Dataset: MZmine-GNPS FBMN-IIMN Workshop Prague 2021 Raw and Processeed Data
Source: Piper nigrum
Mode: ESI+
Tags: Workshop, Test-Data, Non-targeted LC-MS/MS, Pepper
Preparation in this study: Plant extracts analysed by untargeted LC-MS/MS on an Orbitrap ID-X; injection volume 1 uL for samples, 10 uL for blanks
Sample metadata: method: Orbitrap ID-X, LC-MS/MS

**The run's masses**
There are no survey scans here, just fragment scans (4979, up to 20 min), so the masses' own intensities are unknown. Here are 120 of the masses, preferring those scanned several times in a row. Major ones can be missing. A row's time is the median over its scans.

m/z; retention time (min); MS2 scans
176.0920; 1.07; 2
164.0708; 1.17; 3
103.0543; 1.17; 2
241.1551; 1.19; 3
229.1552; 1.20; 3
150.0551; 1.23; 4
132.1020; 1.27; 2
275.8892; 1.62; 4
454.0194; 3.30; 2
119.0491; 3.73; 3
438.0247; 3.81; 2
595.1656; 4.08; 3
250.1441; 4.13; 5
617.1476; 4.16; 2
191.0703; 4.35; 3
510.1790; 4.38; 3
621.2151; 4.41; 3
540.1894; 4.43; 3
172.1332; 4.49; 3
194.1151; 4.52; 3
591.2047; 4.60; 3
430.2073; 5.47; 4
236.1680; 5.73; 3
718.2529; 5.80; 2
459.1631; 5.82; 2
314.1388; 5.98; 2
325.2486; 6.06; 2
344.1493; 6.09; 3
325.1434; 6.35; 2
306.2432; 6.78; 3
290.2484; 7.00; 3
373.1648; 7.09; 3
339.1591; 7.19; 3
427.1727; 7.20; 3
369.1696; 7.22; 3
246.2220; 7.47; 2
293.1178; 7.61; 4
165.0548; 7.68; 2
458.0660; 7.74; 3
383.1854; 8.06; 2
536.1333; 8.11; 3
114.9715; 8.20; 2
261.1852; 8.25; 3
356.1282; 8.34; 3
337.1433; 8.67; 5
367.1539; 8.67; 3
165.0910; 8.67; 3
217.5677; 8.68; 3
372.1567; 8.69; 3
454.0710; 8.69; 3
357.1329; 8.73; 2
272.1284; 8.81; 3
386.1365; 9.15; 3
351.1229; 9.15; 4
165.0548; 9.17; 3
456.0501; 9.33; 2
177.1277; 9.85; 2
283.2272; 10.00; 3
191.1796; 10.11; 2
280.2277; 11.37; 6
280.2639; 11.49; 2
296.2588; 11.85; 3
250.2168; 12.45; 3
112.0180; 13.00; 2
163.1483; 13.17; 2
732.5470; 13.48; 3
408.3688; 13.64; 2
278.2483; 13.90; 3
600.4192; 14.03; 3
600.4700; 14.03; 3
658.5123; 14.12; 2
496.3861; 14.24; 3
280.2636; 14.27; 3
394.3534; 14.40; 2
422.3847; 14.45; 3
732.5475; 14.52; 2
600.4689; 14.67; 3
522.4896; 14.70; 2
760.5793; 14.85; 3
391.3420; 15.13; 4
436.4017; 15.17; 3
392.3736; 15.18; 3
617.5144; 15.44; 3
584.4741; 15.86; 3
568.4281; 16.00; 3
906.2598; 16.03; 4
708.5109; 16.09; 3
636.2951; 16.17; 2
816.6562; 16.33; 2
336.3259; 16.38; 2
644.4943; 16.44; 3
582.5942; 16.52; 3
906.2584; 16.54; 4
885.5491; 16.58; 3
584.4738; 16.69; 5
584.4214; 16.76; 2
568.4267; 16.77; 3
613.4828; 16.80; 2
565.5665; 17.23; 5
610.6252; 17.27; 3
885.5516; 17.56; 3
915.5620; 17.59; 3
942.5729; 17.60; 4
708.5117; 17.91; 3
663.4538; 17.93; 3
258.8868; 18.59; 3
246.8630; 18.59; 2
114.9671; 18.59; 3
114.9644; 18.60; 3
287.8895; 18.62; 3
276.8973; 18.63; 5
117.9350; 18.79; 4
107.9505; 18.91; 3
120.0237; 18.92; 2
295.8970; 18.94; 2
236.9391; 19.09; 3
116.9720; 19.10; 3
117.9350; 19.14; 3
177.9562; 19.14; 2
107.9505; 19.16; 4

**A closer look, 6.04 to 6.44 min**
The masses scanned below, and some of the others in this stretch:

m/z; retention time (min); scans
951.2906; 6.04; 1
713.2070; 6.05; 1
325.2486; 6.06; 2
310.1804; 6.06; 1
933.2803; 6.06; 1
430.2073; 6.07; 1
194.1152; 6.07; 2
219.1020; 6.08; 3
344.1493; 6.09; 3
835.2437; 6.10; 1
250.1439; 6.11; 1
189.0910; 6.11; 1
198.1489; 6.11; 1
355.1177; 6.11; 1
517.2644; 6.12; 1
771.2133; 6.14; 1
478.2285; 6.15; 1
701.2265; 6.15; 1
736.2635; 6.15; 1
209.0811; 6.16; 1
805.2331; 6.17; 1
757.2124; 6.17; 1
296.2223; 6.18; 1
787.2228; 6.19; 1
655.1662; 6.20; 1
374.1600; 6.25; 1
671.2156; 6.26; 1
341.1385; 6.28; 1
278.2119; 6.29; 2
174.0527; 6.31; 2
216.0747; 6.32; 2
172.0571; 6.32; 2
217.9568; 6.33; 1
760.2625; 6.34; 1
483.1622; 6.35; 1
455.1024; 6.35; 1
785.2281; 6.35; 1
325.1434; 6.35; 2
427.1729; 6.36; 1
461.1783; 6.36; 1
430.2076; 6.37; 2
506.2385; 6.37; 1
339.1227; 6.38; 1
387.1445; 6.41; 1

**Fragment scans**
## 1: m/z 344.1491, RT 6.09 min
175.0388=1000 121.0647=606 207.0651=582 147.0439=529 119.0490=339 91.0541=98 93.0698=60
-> C19H21NO5, seen as [M+H]+. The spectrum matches N-trans-Sinapoyltyramine, COc1cc(C=CC(=O)NCCc2ccc(O)cc2)cc(OC)c1O (MSI level 2). Class: Cinnamic acids and derivatives.
Annotated peaks: m/z 207.0651 C11H11O4+ (piece *C(=O)C=Cc1cc(OC)c(O)c(OC)c1); m/z 175.0388 C10H7O3+ loss of C9H15NO2; m/z 147.0439 C9H7O2+ coumaroyl acylium; m/z 121.0647 C8H9O+ (piece *CCc1ccc(O)cc1); m/z 119.0490 C8H7O+; m/z 93.0698 C7H9+; m/z 91.0541 C7H7+ benzyl/tropylium

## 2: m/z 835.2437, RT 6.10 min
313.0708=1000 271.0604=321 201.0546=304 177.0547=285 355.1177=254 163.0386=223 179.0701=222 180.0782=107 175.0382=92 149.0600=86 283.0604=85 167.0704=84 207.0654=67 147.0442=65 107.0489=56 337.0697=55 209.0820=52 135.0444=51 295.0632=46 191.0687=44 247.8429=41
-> By mass alone: 167.0704 C9H11O3+, 107.0489 C7H7O+. No formula scored well. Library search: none.

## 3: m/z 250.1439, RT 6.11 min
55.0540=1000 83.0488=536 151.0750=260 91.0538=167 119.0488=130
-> The ion is C14H20NO3+.
Annotated peaks: m/z 151.0750 C9H11O2+ loss of C5H9NO; m/z 119.0488 C8H7O+ loss of C6H13NO2; m/z 91.0538 C7H7+ loss of C7H13NO3; m/z 83.0488 C5H7O+ loss of C9H13NO2; m/z 55.0540 C4H7+ loss of C10H13NO3

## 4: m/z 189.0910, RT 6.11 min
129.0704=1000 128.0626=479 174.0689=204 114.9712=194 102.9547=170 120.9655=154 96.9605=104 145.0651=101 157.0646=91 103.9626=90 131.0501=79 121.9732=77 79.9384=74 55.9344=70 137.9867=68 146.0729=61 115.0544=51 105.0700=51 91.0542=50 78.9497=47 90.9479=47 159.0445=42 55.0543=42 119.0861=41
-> The ion is C12H13O2+. Possibly formed in the source.
Annotated peaks: m/z 159.0445 C10H7O2+ loss of C2H6; m/z 157.0646 C11H9O+ loss of CH4O; m/z 145.0651 C10H9O+ loss of C2H4O; m/z 129.0704 C10H9+ loss of C2H4O2; m/z 128.0626 C10H8+•; m/z 119.0861 C9H11+ loss of C3H2O2; m/z 115.0544 C9H7+ loss of C3H6O2; m/z 105.0700 C8H9+ loss of C4H4O2; m/z 91.0542 C7H7+ loss of C5H6O2; m/z 55.0543 C4H7+ loss of C8H6O2

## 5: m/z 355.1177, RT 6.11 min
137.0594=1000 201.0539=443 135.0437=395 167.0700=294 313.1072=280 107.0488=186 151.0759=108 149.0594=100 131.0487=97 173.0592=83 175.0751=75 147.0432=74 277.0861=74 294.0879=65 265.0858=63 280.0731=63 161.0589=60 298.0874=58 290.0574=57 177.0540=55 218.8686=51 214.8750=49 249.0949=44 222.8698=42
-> The ion is C20H19O6+.
Annotated peaks: m/z 313.1072 C18H17O5+ loss of C2H2O; m/z 277.0861 C18H13O3+ loss of C2H6O3; m/z 265.0858 C17H13O3+ loss of C3H6O3; m/z 201.0539 C12H9O3+ loss of C8H10O3; m/z 177.0540 C10H9O3+ loss of C10H10O3; m/z 175.0751 C11H11O2+ loss of C9H8O4; m/z 173.0592 C11H9O2+ loss of C9H10O4; m/z 167.0700 C9H11O3+ loss of C11H8O3; m/z 161.0589 C10H9O2+ loss of C10H10O4; m/z 151.0759 C9H11O2+; m/z 149.0594 C9H9O2+; m/z 147.0432 C9H7O2+; m/z 137.0594 C8H9O2+; m/z 135.0437 C8H7O2+; m/z 131.0487 C9H7O+; m/z 107.0488 C7H7O+

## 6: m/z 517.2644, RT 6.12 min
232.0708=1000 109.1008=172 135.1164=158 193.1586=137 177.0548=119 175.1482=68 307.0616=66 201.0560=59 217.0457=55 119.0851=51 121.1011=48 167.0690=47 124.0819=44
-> Precursor loses C12H20O10 to 193.1586. By mass alone: 135.1164 C10H15+, 119.0851 C9H11+, 109.1008 C8H13+. No formula scored well. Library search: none.

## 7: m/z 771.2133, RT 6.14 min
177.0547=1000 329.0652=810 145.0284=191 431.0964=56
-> The ion is C37H39O18+. Class: Flavonoids.
Annotated peaks: m/z 431.0964 C21H19O10+; m/z 329.0652 C17H13O7+; m/z 177.0547 C10H9O3+; m/z 145.0284 C9H5O2+

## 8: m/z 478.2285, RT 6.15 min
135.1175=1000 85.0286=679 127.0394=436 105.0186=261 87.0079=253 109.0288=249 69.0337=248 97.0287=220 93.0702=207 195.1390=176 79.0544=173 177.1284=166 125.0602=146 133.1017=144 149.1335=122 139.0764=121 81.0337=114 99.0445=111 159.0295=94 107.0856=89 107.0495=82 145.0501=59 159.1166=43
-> Ion C21H36NO11+, likely [M+NH4]+ of C21H32O11; structure open.
Candidates for C21H32O11 [M+NH4]+, with the chance of each: CCC=CCC1C(CC(=O)O)CCC1OC1OC(COC(=O)CC(=O)O)C(O)C(O)C1O (in silico) 12%; not listed 88%
Annotated peaks: m/z 159.1166 C12H15+; m/z 145.0501 C6H9O4+; m/z 133.1017 C10H13+; m/z 127.0394 C6H7O3+; m/z 125.0602 C7H9O2+; m/z 109.0288 C6H5O2+; m/z 107.0856 C8H11+; m/z 107.0495 C7H7O+; m/z 105.0186 C3H5O4+; m/z 99.0445 C5H7O2+; m/z 97.0287 C5H5O2+; m/z 93.0702 C7H9+; m/z 87.0079 C3H3O3+; m/z 85.0286 C4H5O2+; m/z 81.0337 C5H5O+; m/z 79.0544 C6H7+; m/z 69.0337 C4H5O+

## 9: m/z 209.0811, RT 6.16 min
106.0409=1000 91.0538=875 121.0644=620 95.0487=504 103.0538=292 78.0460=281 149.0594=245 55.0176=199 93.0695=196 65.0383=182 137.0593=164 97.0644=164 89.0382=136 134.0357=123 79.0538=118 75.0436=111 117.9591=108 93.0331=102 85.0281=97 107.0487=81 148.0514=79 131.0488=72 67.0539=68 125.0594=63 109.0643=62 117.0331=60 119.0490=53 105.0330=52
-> The ion is C11H13O4+.
Annotated peaks: m/z 149.0594 C9H9O2+ loss of C2H4O2; m/z 137.0593 C8H9O2+ loss of C3H4O2; m/z 134.0357 C8H6O2+•; m/z 131.0488 C9H7O+ loss of C2H6O3; m/z 125.0594 C7H9O2+ loss of C4H4O2; m/z 121.0644 C8H9O+ loss of C3H4O3; m/z 119.0490 C8H7O+ loss of C3H6O3; m/z 117.0331 C8H5O+ loss of C3H8O3; m/z 109.0643 C7H9O+ loss of C4H4O3; m/z 107.0487 C7H7O+ loss of C4H6O3; m/z 106.0409 C7H6O+•; m/z 105.0330 C7H5O+ loss of C4H8O3; m/z 103.0538 C8H7+ loss of C3H6O4; m/z 97.0644 C6H9O+ loss of C5H4O3; m/z 95.0487 C6H7O+ loss of C5H6O3; m/z 93.0695 C7H9+ loss of C4H4O4; m/z 93.0331 C6H5O+ loss of C5H8O3; m/z 91.0538 C7H7+ loss of C4H6O4; m/z 89.0382 C7H5+ loss of C4H8O4; m/z 85.0281 C4H5O2+ loss of C7H8O2; m/z 79.0538 C6H7+ loss of C5H6O4; m/z 78.0460 C6H6+•; m/z 75.0436 C3H7O2+ loss of C8H6O2; m/z 67.0539 C5H7+ loss of C6H6O4; m/z 65.0383 C5H5+ loss of C6H8O4; m/z 55.0176 C3H3O+ loss of C8H10O3

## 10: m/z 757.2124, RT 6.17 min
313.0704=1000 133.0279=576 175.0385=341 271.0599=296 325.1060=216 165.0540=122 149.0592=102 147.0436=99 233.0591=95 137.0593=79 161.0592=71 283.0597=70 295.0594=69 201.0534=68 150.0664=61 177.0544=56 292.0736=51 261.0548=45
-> Tentative formulas, best first: C40H37O15+, score 0.63; C32H41N2O17S+, score 0.16. Top candidate: [M+H]+ of C40H36O15. Under C40H37O15+: assigned product ions: 325.1060 C19H17O5+, 313.0704 C17H13O6+, 295.0594 C17H11O5+, 283.0597 C16H11O5+, 271.0599 C15H11O5+, 261.0548 C17H9O3+, 233.0591 C16H9O2+, 201.0534 C12H9O3+, 177.0544 C10H9O3+, 175.0385 C10H7O3+, 165.0540 C9H9O3+, 161.0592 C10H9O2+, 149.0592 C9H9O2+, 147.0436 C9H7O2+, 137.0593 C8H9O2+, 133.0279 C8H5O2+. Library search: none.

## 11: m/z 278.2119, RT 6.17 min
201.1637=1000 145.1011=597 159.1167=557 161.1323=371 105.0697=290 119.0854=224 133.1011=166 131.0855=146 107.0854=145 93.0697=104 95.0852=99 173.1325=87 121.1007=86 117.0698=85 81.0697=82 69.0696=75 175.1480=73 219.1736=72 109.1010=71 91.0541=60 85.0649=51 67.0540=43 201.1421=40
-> The ion is C17H28NO2+.
Annotated peaks: m/z 219.1736 C15H23O+ loss of C2H5NO; m/z 201.1637 C15H21+ loss of C2H7NO2; m/z 175.1480 C13H19+ loss of C4H9NO2; m/z 173.1325 C13H17+ loss of C4H11NO2; m/z 161.1323 C12H17+ loss of C5H11NO2; m/z 159.1167 C12H15+ loss of C5H13NO2; m/z 145.1011 C11H13+ loss of C6H15NO2; m/z 133.1011 C10H13+ loss of C7H15NO2; m/z 131.0855 C10H11+ loss of C7H17NO2; m/z 121.1007 C9H13+ loss of C8H15NO2; m/z 119.0854 C9H11+ loss of C8H17NO2; m/z 117.0698 C9H9+ loss of C8H19NO2; m/z 109.1010 C8H13+ loss of C9H15NO2; m/z 107.0854 C8H11+ loss of C9H17NO2; m/z 105.0697 C8H9+ loss of C9H19NO2; m/z 95.0852 C7H11+ loss of C10H17NO2; m/z 93.0697 C7H9+ loss of C10H19NO2; m/z 91.0541 C7H7+ loss of C10H21NO2; m/z 85.0649 C5H9O+ loss of C12H19NO; m/z 81.0697 C6H9+ loss of C11H19NO2; m/z 69.0696 C5H9+; m/z 67.0540 C5H7+

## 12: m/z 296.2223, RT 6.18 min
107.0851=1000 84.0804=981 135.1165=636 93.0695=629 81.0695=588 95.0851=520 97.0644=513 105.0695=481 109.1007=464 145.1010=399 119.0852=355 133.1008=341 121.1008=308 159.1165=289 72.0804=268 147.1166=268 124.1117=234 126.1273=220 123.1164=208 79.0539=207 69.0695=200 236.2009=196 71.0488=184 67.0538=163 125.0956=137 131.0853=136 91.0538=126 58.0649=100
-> The ion is C17H30NO3+.
Annotated peaks: m/z 236.2009 C15H26NO+ loss of C2H4O2; m/z 159.1165 C12H15+; m/z 147.1166 C11H15+ loss of C6H15NO3; m/z 145.1010 C11H13+; m/z 135.1165 C10H15+ loss of C7H15NO3; m/z 133.1008 C10H13+ loss of C7H17NO3; m/z 131.0853 C10H11+; m/z 126.1273 C8H16N+ loss of C9H14O3; m/z 125.0956 C8H13O+ loss of C9H17NO2; m/z 124.1117 C8H14N+ loss of C9H16O3; m/z 123.1164 C9H15+ loss of C8H15NO3; m/z 121.1008 C9H13+ loss of C8H17NO3; m/z 119.0852 C9H11+ loss of C8H19NO3; m/z 109.1007 C8H13+ loss of C9H17NO3; m/z 107.0851 C8H11+ loss of C9H19NO3; m/z 105.0695 C8H9+ loss of C9H21NO3; m/z 97.0644 C6H9O+ loss of C11H21NO2; m/z 95.0851 C7H11+; m/z 93.0695 C7H9+; m/z 91.0538 C7H7+; m/z 84.0804 C5H10N+; m/z 81.0695 C6H9+; m/z 79.0539 C6H7+; m/z 72.0804 C4H10N+; m/z 71.0488 C4H7O+; m/z 69.0695 C5H9+; m/z 67.0538 C5H7+; m/z 58.0649 C3H8N+

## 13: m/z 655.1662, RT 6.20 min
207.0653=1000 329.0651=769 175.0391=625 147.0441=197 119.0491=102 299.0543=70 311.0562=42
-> Ion C32H31O15+, likely [M+H]+ of C32H30O15; structure open. Class: Flavonoids.
Candidates for C32H30O15 [M+H]+, with the chance of each: COc1cc(C=CC(=O)OC2C(c3c(O)cc4oc(-c5ccc(O)c(O)c5)cc(=O)c4c3O)OC(CO)C(O)C2O)cc(OC)c1O (in silico) 16%; COc1cc(C=CC(=O)Oc2cc3oc(-c4ccc(O)c(O)c4)cc(=O)c3c(O)c2C2OC(CO)C(O)C(O)C2O)cc(OC)c1O (in silico) 5%; not listed 79%
Annotated peaks: m/z 329.0651 C17H13O7+; m/z 299.0543 C16H11O6+; m/z 207.0653 C11H11O4+; m/z 175.0391 C10H7O3+; m/z 147.0441 C9H7O2+; m/z 119.0491 C8H7O+

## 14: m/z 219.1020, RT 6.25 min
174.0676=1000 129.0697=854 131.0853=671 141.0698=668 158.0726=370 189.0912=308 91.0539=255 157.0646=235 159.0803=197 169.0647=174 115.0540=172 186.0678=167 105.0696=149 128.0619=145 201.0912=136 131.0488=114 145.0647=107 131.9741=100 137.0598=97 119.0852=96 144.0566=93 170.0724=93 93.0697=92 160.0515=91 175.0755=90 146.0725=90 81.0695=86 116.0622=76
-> The ion is C13H15O3+.
Annotated peaks: m/z 201.0912 C13H13O2+ loss of H2O; m/z 189.0912 C12H13O2+ loss of CH2O; m/z 186.0678 C12H10O2+•; m/z 175.0755 C11H11O2+ loss of C2H4O; m/z 174.0676 C11H10O2+•; m/z 169.0647 C12H9O+; m/z 159.0803 C11H11O+ loss of C2H4O2; m/z 158.0726 C11H10O+•; m/z 157.0646 C11H9O+ loss of C2H6O2; m/z 145.0647 C10H9O+ loss of C3H6O2; m/z 141.0698 C11H9+ loss of C2H6O3; m/z 137.0598 C8H9O2+ loss of C5H6O; m/z 131.0853 C10H11+ loss of C3H4O3; m/z 131.0488 C9H7O+ loss of C4H8O2; m/z 129.0697 C10H9+ loss of C3H6O3; m/z 128.0619 C10H8+•; m/z 119.0852 C9H11+ loss of C4H4O3; m/z 115.0540 C9H7+ loss of C4H8O3; m/z 105.0696 C8H9+ loss of C5H6O3; m/z 93.0697 C7H9+ loss of C6H6O3; m/z 91.0539 C7H7+ loss of C6H8O3; m/z 81.0695 C6H9+ loss of C7H6O3

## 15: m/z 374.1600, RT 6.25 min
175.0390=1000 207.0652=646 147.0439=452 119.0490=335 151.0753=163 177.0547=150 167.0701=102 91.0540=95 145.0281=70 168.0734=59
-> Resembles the [M+H]+ spectrum of n-feruloyl-3-methoxytyramine (COc1cc(C=CC(O)=NCCc2ccc(O)c(OC)c2)ccc1O, m/z 344.1492); the precursor differs by +CH2O. (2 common, 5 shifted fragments) So [M+H]+ of C20H23NO6. The link is tentative.
Annotated peaks: m/z 207.0652 C11H11O4+ loss of C9H13NO2; m/z 177.0547 C10H9O3+ loss of C10H15NO3; m/z 175.0390 C10H7O3+ loss of C10H17NO3; m/z 151.0753 C9H11O2+; m/z 147.0439 C9H7O2+; m/z 145.0281 C9H5O2+; m/z 119.0490 C8H7O+

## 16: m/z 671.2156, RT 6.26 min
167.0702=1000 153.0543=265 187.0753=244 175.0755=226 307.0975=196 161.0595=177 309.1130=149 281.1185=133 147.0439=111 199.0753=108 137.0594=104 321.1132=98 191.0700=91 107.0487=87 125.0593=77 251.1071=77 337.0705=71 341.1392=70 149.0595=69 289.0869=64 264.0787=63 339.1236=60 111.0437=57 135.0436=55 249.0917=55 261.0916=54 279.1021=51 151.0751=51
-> By mass alone: 167.0702 C9H11O3+, 153.0543 C8H9O3+, 151.0751 C9H11O2+, 125.0593 C7H9O2+, 111.0437 C6H7O2+, 107.0487 C7H7O+. No formula scored well. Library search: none.

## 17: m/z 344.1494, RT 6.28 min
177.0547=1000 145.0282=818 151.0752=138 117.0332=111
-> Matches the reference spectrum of n-feruloyl-3-methoxytyramine. Formula C19H21NO5, ion [M+H]+, structure COc1cc(C=CC(O)=NCCc2ccc(O)c(OC)c2)ccc1O. Regioisomers cannot be ruled out by MS2.
Annotated peaks: m/z 177.0547 C10H9O3+ loss of C9H13NO2; m/z 151.0752 C9H11O2+ loss of C10H11NO3; m/z 145.0282 C9H5O2+ loss of C10H17NO3; m/z 117.0332 C8H5O+

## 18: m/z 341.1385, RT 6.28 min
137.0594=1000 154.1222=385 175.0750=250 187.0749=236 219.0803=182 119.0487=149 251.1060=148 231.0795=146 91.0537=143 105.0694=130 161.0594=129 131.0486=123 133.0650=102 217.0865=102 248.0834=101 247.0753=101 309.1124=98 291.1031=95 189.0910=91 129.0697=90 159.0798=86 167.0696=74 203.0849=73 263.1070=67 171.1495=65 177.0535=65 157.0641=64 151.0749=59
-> The ion is C20H21O5+.
Annotated peaks: m/z 309.1124 C19H17O4+ loss of CH4O; m/z 251.1060 C17H15O2+ loss of C3H6O3; m/z 248.0834 C17H12O2+•; m/z 247.0753 C17H11O2+; m/z 231.0795 C17H11O+; m/z 219.0803 C16H11O+ loss of C4H10O4; m/z 203.0849 C16H11+ loss of C4H10O5; m/z 189.0910 C12H13O2+ loss of C8H8O3; m/z 187.0749 C12H11O2+ loss of C8H10O3; m/z 177.0535 C10H9O3+ loss of C10H12O2; m/z 175.0750 C11H11O2+ loss of C9H10O3; m/z 167.0696 C9H11O3+ loss of C11H10O2; m/z 161.0594 C10H9O2+ loss of C10H12O3; m/z 159.0798 C11H11O+ loss of C9H10O4; m/z 157.0641 C11H9O+ loss of C9H12O4; m/z 151.0749 C9H11O2+ loss of C11H10O3; m/z 137.0594 C8H9O2+; m/z 133.0650 C9H9O+; m/z 131.0486 C9H7O+; m/z 129.0697 C10H9+; m/z 119.0487 C8H7O+; m/z 105.0694 C8H9+; m/z 91.0537 C7H7+

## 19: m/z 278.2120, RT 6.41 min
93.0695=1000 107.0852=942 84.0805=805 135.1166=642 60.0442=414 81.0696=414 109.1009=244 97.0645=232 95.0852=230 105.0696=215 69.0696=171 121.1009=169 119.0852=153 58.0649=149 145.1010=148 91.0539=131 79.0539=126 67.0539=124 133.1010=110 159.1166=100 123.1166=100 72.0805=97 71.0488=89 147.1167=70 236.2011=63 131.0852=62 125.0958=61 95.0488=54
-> The ion is C17H28NO2+.
Annotated peaks: m/z 236.2011 C15H26NO+ loss of C2H2O; m/z 159.1166 C12H15+ loss of C5H13NO2; m/z 147.1167 C11H15+ loss of C6H13NO2; m/z 145.1010 C11H13+ loss of C6H15NO2; m/z 135.1166 C10H15+ loss of C7H13NO2; m/z 133.1010 C10H13+ loss of C7H15NO2; m/z 131.0852 C10H11+ loss of C7H17NO2; m/z 125.0958 C8H13O+ loss of C9H15NO; m/z 123.1166 C9H15+ loss of C8H13NO2; m/z 121.1009 C9H13+ loss of C8H15NO2; m/z 119.0852 C9H11+ loss of C8H17NO2; m/z 109.1009 C8H13+ loss of C9H15NO2; m/z 107.0852 C8H11+ loss of C9H17NO2; m/z 105.0696 C8H9+ loss of C9H19NO2; m/z 97.0645 C6H9O+ loss of C11H19NO; m/z 95.0852 C7H11+ loss of C10H17NO2; m/z 95.0488 C6H7O+ loss of C11H21NO; m/z 93.0695 C7H9+ loss of C10H19NO2; m/z 91.0539 C7H7+ loss of C10H21NO2; m/z 84.0805 C5H10N+ loss of C12H18O2; m/z 81.0696 C6H9+ loss of C11H19NO2; m/z 79.0539 C6H7+ loss of C11H21NO2; m/z 72.0805 C4H10N+; m/z 71.0488 C4H7O+; m/z 69.0696 C5H9+; m/z 67.0539 C5H7+; m/z 60.0442 C2H6NO+; m/z 58.0649 C3H8N+

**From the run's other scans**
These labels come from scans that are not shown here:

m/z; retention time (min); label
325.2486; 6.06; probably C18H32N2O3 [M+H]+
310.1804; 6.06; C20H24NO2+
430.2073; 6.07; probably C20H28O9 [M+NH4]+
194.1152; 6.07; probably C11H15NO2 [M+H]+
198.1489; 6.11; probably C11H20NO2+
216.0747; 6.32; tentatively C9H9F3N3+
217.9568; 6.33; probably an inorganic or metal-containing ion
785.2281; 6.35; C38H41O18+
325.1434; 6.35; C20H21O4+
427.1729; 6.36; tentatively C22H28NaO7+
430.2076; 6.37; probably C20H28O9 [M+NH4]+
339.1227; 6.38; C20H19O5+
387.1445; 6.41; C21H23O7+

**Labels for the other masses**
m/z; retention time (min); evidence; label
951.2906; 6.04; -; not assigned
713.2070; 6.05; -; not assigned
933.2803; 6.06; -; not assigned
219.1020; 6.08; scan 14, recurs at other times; C13H15O3+ (perhaps background, or a peak's tail)
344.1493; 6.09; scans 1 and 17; putatively N-trans-Sinapoyltyramine, C19H21NO5 [M+H]+
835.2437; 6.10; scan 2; not assigned
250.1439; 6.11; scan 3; C14H20NO3+
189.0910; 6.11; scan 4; probably C12H13O2+
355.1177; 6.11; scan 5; C20H19O6+
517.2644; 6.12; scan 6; not assigned
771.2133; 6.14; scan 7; C37H39O18+
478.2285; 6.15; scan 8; probably C21H32O11 [M+NH4]+
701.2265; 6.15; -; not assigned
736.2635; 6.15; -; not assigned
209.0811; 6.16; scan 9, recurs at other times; C11H13O4+ (perhaps background, or a peak's tail)
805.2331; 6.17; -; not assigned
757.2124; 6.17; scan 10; not assigned
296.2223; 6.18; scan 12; C17H30NO3+
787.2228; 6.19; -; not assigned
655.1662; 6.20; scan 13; probably C32H30O15 [M+H]+
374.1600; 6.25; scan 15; probably C20H23NO6 [M+H]+
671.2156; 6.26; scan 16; not assigned
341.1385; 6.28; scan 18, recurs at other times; C20H21O5+ (perhaps background, or a peak's tail)
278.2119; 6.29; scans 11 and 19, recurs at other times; C17H28NO2+ (perhaps background, or a peak's tail)
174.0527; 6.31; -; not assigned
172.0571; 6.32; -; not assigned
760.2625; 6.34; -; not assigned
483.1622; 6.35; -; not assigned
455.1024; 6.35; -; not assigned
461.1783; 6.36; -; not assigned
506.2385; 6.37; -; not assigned